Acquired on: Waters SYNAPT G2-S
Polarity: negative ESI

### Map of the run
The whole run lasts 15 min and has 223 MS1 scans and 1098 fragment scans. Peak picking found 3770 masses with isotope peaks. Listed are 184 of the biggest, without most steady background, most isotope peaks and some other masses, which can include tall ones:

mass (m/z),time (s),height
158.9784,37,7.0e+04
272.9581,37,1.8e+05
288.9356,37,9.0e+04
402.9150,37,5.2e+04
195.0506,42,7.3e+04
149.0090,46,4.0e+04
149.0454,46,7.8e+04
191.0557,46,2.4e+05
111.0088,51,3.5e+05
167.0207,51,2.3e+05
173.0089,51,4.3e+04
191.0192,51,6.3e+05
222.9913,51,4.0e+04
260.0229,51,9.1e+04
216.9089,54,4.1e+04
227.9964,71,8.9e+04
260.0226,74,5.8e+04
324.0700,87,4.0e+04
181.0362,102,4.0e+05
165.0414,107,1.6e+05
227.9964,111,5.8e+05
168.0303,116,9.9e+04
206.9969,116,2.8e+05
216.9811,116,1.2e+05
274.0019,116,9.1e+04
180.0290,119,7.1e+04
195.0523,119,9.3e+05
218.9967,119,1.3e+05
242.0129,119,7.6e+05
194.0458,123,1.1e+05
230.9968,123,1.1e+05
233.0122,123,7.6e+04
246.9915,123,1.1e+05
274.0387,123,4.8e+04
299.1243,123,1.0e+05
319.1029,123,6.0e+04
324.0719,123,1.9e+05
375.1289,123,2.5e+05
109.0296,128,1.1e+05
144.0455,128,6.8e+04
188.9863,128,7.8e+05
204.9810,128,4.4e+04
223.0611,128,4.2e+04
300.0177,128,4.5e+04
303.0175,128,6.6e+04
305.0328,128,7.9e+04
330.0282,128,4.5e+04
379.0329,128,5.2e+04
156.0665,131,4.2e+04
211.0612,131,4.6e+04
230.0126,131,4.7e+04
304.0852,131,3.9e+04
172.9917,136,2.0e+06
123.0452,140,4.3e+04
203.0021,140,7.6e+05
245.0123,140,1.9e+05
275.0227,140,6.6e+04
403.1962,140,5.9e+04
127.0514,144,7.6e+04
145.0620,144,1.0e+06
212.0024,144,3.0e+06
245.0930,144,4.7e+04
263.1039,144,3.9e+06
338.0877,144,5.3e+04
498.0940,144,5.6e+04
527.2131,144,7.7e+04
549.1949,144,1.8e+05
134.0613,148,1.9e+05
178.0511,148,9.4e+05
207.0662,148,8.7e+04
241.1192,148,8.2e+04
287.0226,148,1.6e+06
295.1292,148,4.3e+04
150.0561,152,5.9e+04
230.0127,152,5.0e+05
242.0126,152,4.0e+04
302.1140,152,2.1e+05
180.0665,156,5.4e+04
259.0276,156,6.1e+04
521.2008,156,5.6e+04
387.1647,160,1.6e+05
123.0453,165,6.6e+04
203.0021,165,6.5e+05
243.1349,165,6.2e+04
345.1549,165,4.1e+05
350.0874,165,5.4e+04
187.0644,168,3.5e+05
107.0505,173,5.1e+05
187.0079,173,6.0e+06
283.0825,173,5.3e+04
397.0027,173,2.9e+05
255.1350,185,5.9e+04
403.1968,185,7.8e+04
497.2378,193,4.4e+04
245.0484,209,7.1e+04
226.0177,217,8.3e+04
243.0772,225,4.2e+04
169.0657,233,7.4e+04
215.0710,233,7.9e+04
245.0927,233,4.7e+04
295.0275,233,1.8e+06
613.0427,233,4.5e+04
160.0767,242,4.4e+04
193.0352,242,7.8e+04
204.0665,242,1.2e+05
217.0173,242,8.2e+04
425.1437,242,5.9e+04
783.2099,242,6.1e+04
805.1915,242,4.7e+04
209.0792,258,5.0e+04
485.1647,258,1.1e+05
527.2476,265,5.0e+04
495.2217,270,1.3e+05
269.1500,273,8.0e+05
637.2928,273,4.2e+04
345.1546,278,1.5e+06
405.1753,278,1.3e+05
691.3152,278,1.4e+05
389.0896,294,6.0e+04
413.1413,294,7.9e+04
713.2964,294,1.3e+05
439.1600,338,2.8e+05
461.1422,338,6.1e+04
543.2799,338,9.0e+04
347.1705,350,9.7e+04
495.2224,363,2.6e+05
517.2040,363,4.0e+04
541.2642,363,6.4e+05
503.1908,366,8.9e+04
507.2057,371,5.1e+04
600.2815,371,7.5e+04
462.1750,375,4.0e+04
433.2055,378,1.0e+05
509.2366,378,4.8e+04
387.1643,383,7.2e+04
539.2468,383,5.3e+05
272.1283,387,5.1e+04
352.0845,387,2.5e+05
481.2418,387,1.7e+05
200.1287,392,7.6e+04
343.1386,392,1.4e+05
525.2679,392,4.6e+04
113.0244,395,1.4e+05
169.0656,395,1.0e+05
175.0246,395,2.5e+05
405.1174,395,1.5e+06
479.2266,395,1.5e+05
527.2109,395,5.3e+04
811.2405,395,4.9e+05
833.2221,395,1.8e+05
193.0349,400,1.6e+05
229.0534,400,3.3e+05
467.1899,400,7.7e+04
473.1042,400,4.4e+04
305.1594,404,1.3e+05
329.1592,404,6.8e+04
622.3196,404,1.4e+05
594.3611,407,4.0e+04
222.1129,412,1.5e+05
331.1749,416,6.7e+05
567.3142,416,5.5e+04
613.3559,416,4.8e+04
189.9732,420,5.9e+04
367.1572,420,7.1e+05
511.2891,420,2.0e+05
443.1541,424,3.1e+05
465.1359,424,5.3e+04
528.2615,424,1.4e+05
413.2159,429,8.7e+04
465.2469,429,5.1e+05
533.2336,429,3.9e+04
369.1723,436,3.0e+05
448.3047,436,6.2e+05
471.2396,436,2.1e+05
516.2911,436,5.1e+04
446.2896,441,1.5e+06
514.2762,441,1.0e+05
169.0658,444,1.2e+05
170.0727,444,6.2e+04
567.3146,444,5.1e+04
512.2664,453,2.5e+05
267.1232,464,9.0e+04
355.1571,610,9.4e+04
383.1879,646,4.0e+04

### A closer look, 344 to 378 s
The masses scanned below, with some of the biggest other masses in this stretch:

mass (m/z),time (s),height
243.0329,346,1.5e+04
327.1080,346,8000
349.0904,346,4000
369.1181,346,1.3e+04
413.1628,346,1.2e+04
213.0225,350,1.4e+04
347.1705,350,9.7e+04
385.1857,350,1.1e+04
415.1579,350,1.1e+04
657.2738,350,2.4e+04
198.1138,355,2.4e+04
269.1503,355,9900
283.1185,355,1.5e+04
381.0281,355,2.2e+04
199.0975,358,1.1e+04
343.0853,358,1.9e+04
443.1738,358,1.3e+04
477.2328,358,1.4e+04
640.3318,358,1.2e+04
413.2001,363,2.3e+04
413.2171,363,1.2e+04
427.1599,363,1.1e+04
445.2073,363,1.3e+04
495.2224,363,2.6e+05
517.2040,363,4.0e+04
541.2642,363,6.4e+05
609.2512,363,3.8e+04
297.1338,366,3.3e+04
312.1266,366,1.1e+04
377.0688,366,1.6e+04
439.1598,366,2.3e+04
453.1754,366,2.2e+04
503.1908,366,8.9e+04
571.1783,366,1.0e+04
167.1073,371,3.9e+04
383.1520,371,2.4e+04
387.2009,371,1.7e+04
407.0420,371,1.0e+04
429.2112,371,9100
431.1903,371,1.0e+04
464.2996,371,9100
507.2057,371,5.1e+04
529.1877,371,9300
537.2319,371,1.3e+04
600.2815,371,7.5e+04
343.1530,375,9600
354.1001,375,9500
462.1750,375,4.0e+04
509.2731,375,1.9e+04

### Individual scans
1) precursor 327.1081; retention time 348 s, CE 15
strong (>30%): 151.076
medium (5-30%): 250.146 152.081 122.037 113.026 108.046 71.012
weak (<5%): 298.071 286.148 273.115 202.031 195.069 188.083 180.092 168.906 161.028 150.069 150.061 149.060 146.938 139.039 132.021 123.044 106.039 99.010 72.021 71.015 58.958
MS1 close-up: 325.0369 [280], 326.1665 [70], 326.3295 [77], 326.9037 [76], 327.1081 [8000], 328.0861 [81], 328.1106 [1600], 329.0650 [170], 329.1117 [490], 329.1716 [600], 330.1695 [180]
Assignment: C15H19O8-; most likely C15H20O8 as [M-H]-. No structure assigned. Estimated probability 0.87.
Annotated peaks:
151.076 = C9H11O2-
113.026 = C5H5O3-

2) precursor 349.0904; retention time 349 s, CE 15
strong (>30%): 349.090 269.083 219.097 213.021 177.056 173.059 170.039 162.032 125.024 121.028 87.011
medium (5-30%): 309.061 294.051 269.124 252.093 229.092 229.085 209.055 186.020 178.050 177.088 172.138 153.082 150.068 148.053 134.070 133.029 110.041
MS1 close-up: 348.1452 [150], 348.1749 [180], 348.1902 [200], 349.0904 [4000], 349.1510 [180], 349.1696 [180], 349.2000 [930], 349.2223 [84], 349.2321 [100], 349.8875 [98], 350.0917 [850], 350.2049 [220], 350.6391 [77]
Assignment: Appears at about the same time as scan 1, and together they fit one molecule, C15H20O8, as [M-H]- there and [M+Na-2H]- here. So this ion is probably C15H18NaO8-.

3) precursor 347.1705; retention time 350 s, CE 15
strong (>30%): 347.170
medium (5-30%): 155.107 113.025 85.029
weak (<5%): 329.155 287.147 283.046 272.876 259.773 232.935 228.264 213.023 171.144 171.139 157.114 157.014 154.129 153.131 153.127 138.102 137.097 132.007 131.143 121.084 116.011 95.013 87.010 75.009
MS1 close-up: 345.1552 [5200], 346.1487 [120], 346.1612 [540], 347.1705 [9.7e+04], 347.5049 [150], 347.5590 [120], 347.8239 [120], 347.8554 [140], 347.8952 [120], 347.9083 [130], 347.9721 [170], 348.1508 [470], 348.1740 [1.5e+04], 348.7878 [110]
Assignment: Best ion formula, uncertain: C16H27O8-. Estimated probability 0.79.
Annotated peaks:
347.170 = C16H27O8- precursor
171.139 = C10H19O2-
157.014 = C6H5O5-
155.107 = C9H15O2-
137.097 = C9H13O-
113.025 = C5H5O3-
95.013 = C5H3O2-
87.010 = C3H3O3-
85.029 = C4H5O2-
75.009 = C2H3O3-

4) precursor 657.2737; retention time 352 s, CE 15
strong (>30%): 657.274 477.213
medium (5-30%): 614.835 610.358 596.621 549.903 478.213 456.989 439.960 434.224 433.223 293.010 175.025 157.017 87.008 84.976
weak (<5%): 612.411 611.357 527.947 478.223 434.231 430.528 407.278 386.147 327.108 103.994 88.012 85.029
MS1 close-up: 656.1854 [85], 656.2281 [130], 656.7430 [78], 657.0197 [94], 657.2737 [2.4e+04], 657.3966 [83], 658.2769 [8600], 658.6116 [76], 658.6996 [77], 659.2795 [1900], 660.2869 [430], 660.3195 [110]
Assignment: Composition C31H45O15-; not identified further. A better scan would help confirm this.

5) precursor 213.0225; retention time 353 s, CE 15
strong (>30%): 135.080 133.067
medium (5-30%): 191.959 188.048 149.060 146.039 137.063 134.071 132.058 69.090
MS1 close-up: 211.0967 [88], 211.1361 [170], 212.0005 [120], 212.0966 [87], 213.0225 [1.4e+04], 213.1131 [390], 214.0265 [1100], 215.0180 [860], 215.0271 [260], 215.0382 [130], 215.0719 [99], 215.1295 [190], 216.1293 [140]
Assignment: Best ion formula, uncertain: C9H9O4S-. A better scan would help confirm this. Estimated probability 0.71.
Annotated peaks:
149.060 = C9H9O2-
133.067 = C9H9O-

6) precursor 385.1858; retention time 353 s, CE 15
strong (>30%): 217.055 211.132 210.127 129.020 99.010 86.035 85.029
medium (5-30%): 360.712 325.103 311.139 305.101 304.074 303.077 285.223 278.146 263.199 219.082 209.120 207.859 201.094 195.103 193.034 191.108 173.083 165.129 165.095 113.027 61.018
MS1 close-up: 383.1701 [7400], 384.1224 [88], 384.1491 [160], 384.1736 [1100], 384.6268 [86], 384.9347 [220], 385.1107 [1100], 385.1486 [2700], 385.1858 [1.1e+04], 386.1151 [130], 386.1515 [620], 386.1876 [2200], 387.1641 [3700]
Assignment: Best ion formula, uncertain: C19H29O8-. Some main peaks are unassigned, so the spectrum may be mixed.

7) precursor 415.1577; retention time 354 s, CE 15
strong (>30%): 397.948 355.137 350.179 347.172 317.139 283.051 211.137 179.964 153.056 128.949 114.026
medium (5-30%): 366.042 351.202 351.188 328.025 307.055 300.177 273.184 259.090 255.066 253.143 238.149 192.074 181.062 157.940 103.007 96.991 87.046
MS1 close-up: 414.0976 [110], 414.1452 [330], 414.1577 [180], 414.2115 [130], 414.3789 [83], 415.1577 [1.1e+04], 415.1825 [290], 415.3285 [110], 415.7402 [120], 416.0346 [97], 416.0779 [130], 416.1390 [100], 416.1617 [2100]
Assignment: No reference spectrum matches. No formula scored well. Mass differences fit C2H4O2 to 355.137.

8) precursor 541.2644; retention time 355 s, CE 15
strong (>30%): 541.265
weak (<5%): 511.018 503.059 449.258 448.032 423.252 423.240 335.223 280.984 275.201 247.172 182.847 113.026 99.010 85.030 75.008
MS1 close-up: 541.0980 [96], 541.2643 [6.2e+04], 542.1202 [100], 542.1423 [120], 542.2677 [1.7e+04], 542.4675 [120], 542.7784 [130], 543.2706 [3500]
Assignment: Best ion formula, uncertain: C27H41O11-. A better scan would help confirm this. Estimated probability 0.76.
Annotated peaks:
541.265 = C27H41O11- precursor
449.258 = C25H37O7-
423.240 = C23H35O7-
335.223 = C20H31O4-
275.201 = C18H27O2-
247.172 = C16H23O2-
113.026 = C5H5O3-
99.010 = C4H3O3-
85.030 = C4H5O2-
75.008 = C2H3O3-

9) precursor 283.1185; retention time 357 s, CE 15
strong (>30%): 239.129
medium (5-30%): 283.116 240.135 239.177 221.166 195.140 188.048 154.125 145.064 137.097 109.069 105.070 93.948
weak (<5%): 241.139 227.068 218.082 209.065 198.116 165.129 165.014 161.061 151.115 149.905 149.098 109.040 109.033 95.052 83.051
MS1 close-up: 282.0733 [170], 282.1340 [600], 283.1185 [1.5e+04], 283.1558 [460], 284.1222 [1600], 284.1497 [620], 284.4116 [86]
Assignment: Best ion formula, uncertain: C14H19O6-. Estimated probability 0.57.
Annotated peaks:
283.116 = C14H19O6- precursor
239.129 = C13H19O4-
195.140 = C12H19O2-
149.098 = C10H13O-
137.097 = C9H13O-
105.070 = C8H9-

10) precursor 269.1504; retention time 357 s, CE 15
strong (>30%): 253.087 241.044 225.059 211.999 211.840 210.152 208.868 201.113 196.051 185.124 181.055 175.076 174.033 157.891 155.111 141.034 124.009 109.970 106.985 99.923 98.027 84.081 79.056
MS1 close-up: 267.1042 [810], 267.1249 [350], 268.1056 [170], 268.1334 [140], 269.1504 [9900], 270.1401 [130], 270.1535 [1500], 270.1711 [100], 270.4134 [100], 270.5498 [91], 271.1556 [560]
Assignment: Composition C13H21N2O4-; not identified further. A better scan would help confirm this. Some main peaks are unassigned, so the spectrum may be mixed.

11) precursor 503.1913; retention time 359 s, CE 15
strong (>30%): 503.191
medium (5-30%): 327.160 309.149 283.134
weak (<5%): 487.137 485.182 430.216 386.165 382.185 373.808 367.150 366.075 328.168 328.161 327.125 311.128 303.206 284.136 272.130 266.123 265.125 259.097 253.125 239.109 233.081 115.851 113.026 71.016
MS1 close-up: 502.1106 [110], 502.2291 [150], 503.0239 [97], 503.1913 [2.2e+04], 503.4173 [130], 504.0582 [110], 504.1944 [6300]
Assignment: Best ion formula, uncertain: C26H31O10-. Estimated probability 0.80.
Annotated peaks:
503.191 = C26H31O10- precursor
485.182 = C26H29O9-
327.160 = C20H23O4-
327.125 = C19H19O5-
311.128 = C19H19O4-
309.149 = C20H21O3-
283.134 = C18H19O3-
265.125 = C18H17O2-
259.097 = C15H15O4-
253.125 = C17H17O2-
239.109 = C16H15O2-
233.081 = C13H13O4-

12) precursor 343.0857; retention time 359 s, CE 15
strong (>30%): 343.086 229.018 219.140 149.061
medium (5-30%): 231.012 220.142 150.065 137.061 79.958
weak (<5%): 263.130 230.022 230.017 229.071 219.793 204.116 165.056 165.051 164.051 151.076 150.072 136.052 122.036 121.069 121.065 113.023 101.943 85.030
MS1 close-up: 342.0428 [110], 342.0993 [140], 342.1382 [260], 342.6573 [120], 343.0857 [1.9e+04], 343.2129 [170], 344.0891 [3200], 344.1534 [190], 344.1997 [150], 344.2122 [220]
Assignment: Tentatively gamma-CEHC sulfate, Cc1c(OS(=O)(=O)O)cc2c(c1C)OC(C)(CCC(=O)O)CC2 (C15H20O7S, [M-H]-). Estimated probability 0.52.
Candidates for C15H20O7S [M-H]-, with the chance of each:
gamma-CEHC sulfate, Cc1c(OS(=O)(=O)O)cc2c(c1C)OC(C)(CCC(=O)O)CC2, p=52%
not listed, p=48%
Annotated peaks:
343.086 = C15H19O7S- precursor
231.012 = C12H7O3S-
229.018 = C9H9O5S-
219.140 = C14H19O2-
165.056 = C9H9O3-
151.076 = C9H11O2-
149.061 = C9H9O2-
137.061 = C8H9O2-
121.069 = C5H13OS-
85.030 = C4H5O2-

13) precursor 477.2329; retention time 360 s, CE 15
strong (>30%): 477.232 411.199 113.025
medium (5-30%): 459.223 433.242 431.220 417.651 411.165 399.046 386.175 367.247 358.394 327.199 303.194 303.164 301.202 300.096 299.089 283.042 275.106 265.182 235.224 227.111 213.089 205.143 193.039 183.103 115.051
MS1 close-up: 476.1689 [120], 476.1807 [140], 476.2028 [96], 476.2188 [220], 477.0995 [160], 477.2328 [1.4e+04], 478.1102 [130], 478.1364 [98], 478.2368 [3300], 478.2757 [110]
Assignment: Best ion formula, uncertain: C22H37O11-. This ion alone may not settle the call.

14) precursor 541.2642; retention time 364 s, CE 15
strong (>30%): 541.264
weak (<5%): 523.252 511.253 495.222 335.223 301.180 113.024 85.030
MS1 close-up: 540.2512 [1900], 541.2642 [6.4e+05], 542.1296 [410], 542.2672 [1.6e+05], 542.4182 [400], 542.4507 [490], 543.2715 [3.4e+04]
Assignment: Best ion formula, uncertain: C27H41O11-. A better scan would help confirm this. Estimated probability 0.76.
Annotated peaks:
541.264 = C27H41O11- precursor
523.252 = C27H39O10-
511.253 = C26H39O10-
495.222 = C25H35O10-
335.223 = C20H31O4-
301.180 = C19H25O3-
113.024 = C5H5O3-
85.030 = C4H5O2-

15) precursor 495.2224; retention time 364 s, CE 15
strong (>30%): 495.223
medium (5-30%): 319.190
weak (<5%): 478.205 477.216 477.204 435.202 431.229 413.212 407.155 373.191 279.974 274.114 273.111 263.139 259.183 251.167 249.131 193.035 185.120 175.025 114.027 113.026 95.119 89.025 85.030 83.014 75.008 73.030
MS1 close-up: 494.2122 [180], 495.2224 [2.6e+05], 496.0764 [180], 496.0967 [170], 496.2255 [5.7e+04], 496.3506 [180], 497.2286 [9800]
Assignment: Elutes with scan 14, whose fragments include this mass, so it may be a piece broken off in the ion source. Going by this scan only: Best ion formula, uncertain: C25H35O10-. Estimated probability 0.68.
Annotated peaks:
495.223 = C25H35O10- precursor
477.216 = C25H33O9-
435.202 = C23H31O8-
319.190 = C19H27O4-
273.111 = C16H17O4-
251.167 = C15H23O3-
249.131 = C18H17O-
193.035 = C6H9O7-
185.120 = C10H17O3-
175.025 = C6H7O6-
113.026 = C5H5O3-
89.025 = C3H5O3-
85.030 = C4H5O2-
83.014 = C4H3O2-
75.008 = C2H3O3-
73.030 = C3H5O2-

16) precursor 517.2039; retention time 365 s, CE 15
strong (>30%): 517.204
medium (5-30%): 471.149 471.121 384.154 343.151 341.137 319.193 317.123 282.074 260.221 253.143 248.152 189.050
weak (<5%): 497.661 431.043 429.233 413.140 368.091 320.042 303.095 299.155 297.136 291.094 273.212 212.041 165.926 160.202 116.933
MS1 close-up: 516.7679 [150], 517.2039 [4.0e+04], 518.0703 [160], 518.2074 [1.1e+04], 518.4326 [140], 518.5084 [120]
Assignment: Best ion formula, uncertain: C25H34NaO10-. This ion alone may not settle the call.

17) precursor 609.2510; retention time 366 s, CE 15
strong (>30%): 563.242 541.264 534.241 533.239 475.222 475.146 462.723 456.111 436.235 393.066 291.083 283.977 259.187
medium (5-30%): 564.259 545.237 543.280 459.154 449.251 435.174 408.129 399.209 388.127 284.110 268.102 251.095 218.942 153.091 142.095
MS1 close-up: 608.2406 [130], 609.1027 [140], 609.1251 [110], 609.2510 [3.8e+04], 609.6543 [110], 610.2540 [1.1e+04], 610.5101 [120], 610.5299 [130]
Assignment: Best ion formula, uncertain: C28H42NaO13-. This ion alone may not settle the call. Estimated probability 0.70.
Annotated peaks:
545.237 = C27H38NaO10-
475.222 = C22H35O11-
459.154 = C20H27O12-
449.251 = C23H38NaO7-
251.095 = C13H15O5-

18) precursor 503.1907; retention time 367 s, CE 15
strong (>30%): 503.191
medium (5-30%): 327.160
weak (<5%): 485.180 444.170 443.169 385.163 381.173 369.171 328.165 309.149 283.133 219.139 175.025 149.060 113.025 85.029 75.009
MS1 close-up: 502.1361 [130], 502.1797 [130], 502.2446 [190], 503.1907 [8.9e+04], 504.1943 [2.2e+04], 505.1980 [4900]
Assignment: Best ion formula, uncertain: C26H31O10-. Estimated probability 0.55.
Annotated peaks:
503.191 = C26H31O10- precursor
485.180 = C26H29O9-
443.169 = C24H27O8-
385.163 = C22H25O6-
381.173 = C23H25O5-
369.171 = C22H25O5-
327.160 = C20H23O4-
309.149 = C20H21O3-
283.133 = C18H19O3-
219.139 = C14H19O2-
175.025 = C6H7O6-
149.060 = C9H9O2-
113.025 = C5H5O3-
85.029 = C4H5O2-
75.009 = C2H3O3-

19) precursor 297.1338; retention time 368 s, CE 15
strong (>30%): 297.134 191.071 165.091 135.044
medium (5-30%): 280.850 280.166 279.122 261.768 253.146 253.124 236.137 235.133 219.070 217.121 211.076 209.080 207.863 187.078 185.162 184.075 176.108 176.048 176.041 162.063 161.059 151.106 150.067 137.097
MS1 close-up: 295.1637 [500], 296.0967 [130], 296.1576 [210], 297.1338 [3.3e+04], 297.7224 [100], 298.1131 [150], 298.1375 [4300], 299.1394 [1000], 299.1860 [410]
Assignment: Best ion formula, uncertain: C15H21O6-. Estimated probability 0.79.
Annotated peaks:
297.134 = C15H21O6- precursor
279.122 = C15H19O5-
253.146 = C14H21O4-
235.133 = C14H19O3-
211.076 = C14H11O2-
191.071 = C11H11O3-
187.078 = C12H11O2-
165.091 = C10H13O2-
137.097 = C9H13O-

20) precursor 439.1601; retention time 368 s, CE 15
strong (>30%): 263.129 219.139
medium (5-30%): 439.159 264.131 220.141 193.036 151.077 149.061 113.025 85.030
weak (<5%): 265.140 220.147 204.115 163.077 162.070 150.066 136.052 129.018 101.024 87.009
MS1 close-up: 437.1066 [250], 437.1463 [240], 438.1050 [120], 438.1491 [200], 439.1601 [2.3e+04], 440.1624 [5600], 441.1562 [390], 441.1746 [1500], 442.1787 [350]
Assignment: C21H27O10-; most likely C21H28O10 as [M-H]-. No structure assigned. Estimated probability 0.74.
Candidates for C21H28O10 [M-H]-, with the chance of each:
gamma-CEHC glucuronide, Cc1c(OC2OC(C(=O)O)C(O)C(O)C2O)cc2c(c1C)OC(C)(CCC(=O)O)CC2, p=23%
Cc1c(O)cc2c(c1C)OC(C)(CCC(=O)OC1OC(C(=O)O)C(O)C(O)C1O)CC2 (in silico), p=5%
not listed, p=72%
Annotated peaks:
439.159 = C21H27O10- precursor
263.129 = C15H19O4-
219.139 = C14H19O2-
193.036 = C6H9O7-
163.077 = C10H11O2-
151.077 = C9H11O2-
149.061 = C9H9O2-
113.025 = C5H5O3-
87.009 = C3H3O3-
85.030 = C4H5O2-

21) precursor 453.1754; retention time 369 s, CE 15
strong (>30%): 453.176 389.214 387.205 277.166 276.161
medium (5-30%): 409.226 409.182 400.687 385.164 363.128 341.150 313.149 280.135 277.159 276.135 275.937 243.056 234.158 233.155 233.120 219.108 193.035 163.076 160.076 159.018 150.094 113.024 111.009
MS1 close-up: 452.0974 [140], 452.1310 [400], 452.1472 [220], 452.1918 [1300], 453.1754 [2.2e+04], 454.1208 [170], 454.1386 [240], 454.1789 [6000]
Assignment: Best ion formula, uncertain: C22H29O10-. A better scan would help confirm this. Some main peaks are unassigned, so the spectrum may be mixed.

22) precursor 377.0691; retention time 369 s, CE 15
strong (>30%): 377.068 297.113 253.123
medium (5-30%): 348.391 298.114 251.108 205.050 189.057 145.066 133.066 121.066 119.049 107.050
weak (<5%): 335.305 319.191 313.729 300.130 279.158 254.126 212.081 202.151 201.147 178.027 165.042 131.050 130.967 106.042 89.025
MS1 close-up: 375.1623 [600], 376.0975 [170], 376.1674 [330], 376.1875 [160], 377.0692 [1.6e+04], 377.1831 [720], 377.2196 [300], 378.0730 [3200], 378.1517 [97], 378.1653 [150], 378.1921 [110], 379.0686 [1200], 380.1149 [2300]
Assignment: Best ion formula, uncertain: C18H17O7S-. This spectrum alone may not be enough to confirm it. Estimated probability 0.66.
Candidates for C18H18O7S [M-H]-, with the chance of each:
Enterolactone 3''-sulfate, O=C1OCC(Cc2cccc(OS(=O)(=O)O)c2)C1Cc1cccc(O)c1, p=15%
Enterolactone 3'-sulfate, O=C1OCC(Cc2cccc(O)c2)C1Cc1cccc(OS(=O)(=O)O)c1, p=8%
not listed, p=77%
Annotated peaks:
377.068 = C18H17O7S- precursor
297.113 = C18H17O4-
253.123 = C17H17O2-
251.108 = C17H15O2-
205.050 = C11H9O4-
189.057 = C11H9O3-
145.066 = C10H9O-
133.066 = C9H9O-
121.066 = C8H9O-
119.049 = C8H7O-
107.050 = C7H7O-

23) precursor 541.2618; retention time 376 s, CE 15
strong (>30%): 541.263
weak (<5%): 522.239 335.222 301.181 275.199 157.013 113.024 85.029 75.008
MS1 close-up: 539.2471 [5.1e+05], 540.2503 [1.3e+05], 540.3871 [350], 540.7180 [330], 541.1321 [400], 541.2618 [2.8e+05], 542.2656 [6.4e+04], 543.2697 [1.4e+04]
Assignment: Best ion formula, uncertain: C27H41O11-. This ion alone may not settle the call. Estimated probability 0.67.
Annotated peaks:
541.263 = C27H41O11- precursor
335.222 = C20H31O4-
301.181 = C19H25O3-
157.013 = C6H5O5-
113.024 = C5H5O3-
85.029 = C4H5O2-
75.008 = C2H3O3-

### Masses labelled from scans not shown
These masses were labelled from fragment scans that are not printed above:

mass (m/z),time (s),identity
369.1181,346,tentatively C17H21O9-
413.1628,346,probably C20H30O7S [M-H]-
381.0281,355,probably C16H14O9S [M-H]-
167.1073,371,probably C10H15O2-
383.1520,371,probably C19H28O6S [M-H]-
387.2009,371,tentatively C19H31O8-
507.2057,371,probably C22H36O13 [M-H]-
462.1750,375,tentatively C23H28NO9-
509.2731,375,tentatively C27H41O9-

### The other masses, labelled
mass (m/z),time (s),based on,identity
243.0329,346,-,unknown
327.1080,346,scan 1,probably C15H20O8 [M-H]-
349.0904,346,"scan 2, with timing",probably [M+Na-2H]- of the molecule that gives 327.1080 (C15H20O8)
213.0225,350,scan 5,tentatively C9H9O4S-
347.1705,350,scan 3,tentatively C16H27O8-
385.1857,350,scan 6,tentatively C19H29O8- (the spectrum may be mixed)
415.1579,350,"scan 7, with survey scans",probably an isotope peak of 413.1628
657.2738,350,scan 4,probably C31H45O15-
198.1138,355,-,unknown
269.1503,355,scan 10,probably C13H21N2O4- (the spectrum may be mixed)
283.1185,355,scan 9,tentatively C14H19O6-
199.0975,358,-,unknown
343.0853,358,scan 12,"tentatively gamma-CEHC sulfate, C15H20O7S [M-H]-"
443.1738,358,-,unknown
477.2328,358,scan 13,tentatively C22H37O11-
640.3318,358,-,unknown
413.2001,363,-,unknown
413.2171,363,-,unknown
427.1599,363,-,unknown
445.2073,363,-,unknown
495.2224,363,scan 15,tentatively C25H35O10-
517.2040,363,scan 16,tentatively C25H34NaO10-
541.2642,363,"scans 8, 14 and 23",tentatively C27H41O11-
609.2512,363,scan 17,tentatively C28H42NaO13-
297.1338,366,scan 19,tentatively C15H21O6-
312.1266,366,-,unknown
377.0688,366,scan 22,tentatively C18H17O7S-
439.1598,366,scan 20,probably C21H28O10 [M-H]-
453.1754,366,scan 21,tentatively C22H29O10- (the spectrum may be mixed)
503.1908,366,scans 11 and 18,tentatively C26H31O10-
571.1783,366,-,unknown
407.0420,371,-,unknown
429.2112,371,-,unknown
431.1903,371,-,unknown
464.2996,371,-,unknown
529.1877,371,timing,probably [M+Na-2H]- of the molecule that gives 507.2057 (C22H36O13)
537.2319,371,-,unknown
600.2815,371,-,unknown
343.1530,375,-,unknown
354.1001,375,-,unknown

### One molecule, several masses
- At 346 s, 2 masses probably come from one molecule, C15H20O8: 327.1080 [M-H]- and 349.0904 [M+Na-2H]-.
- At 371 s, 2 masses probably come from one molecule, C22H36O13: 507.2057 [M-H]- and 529.1877 [M+Na-2H]-.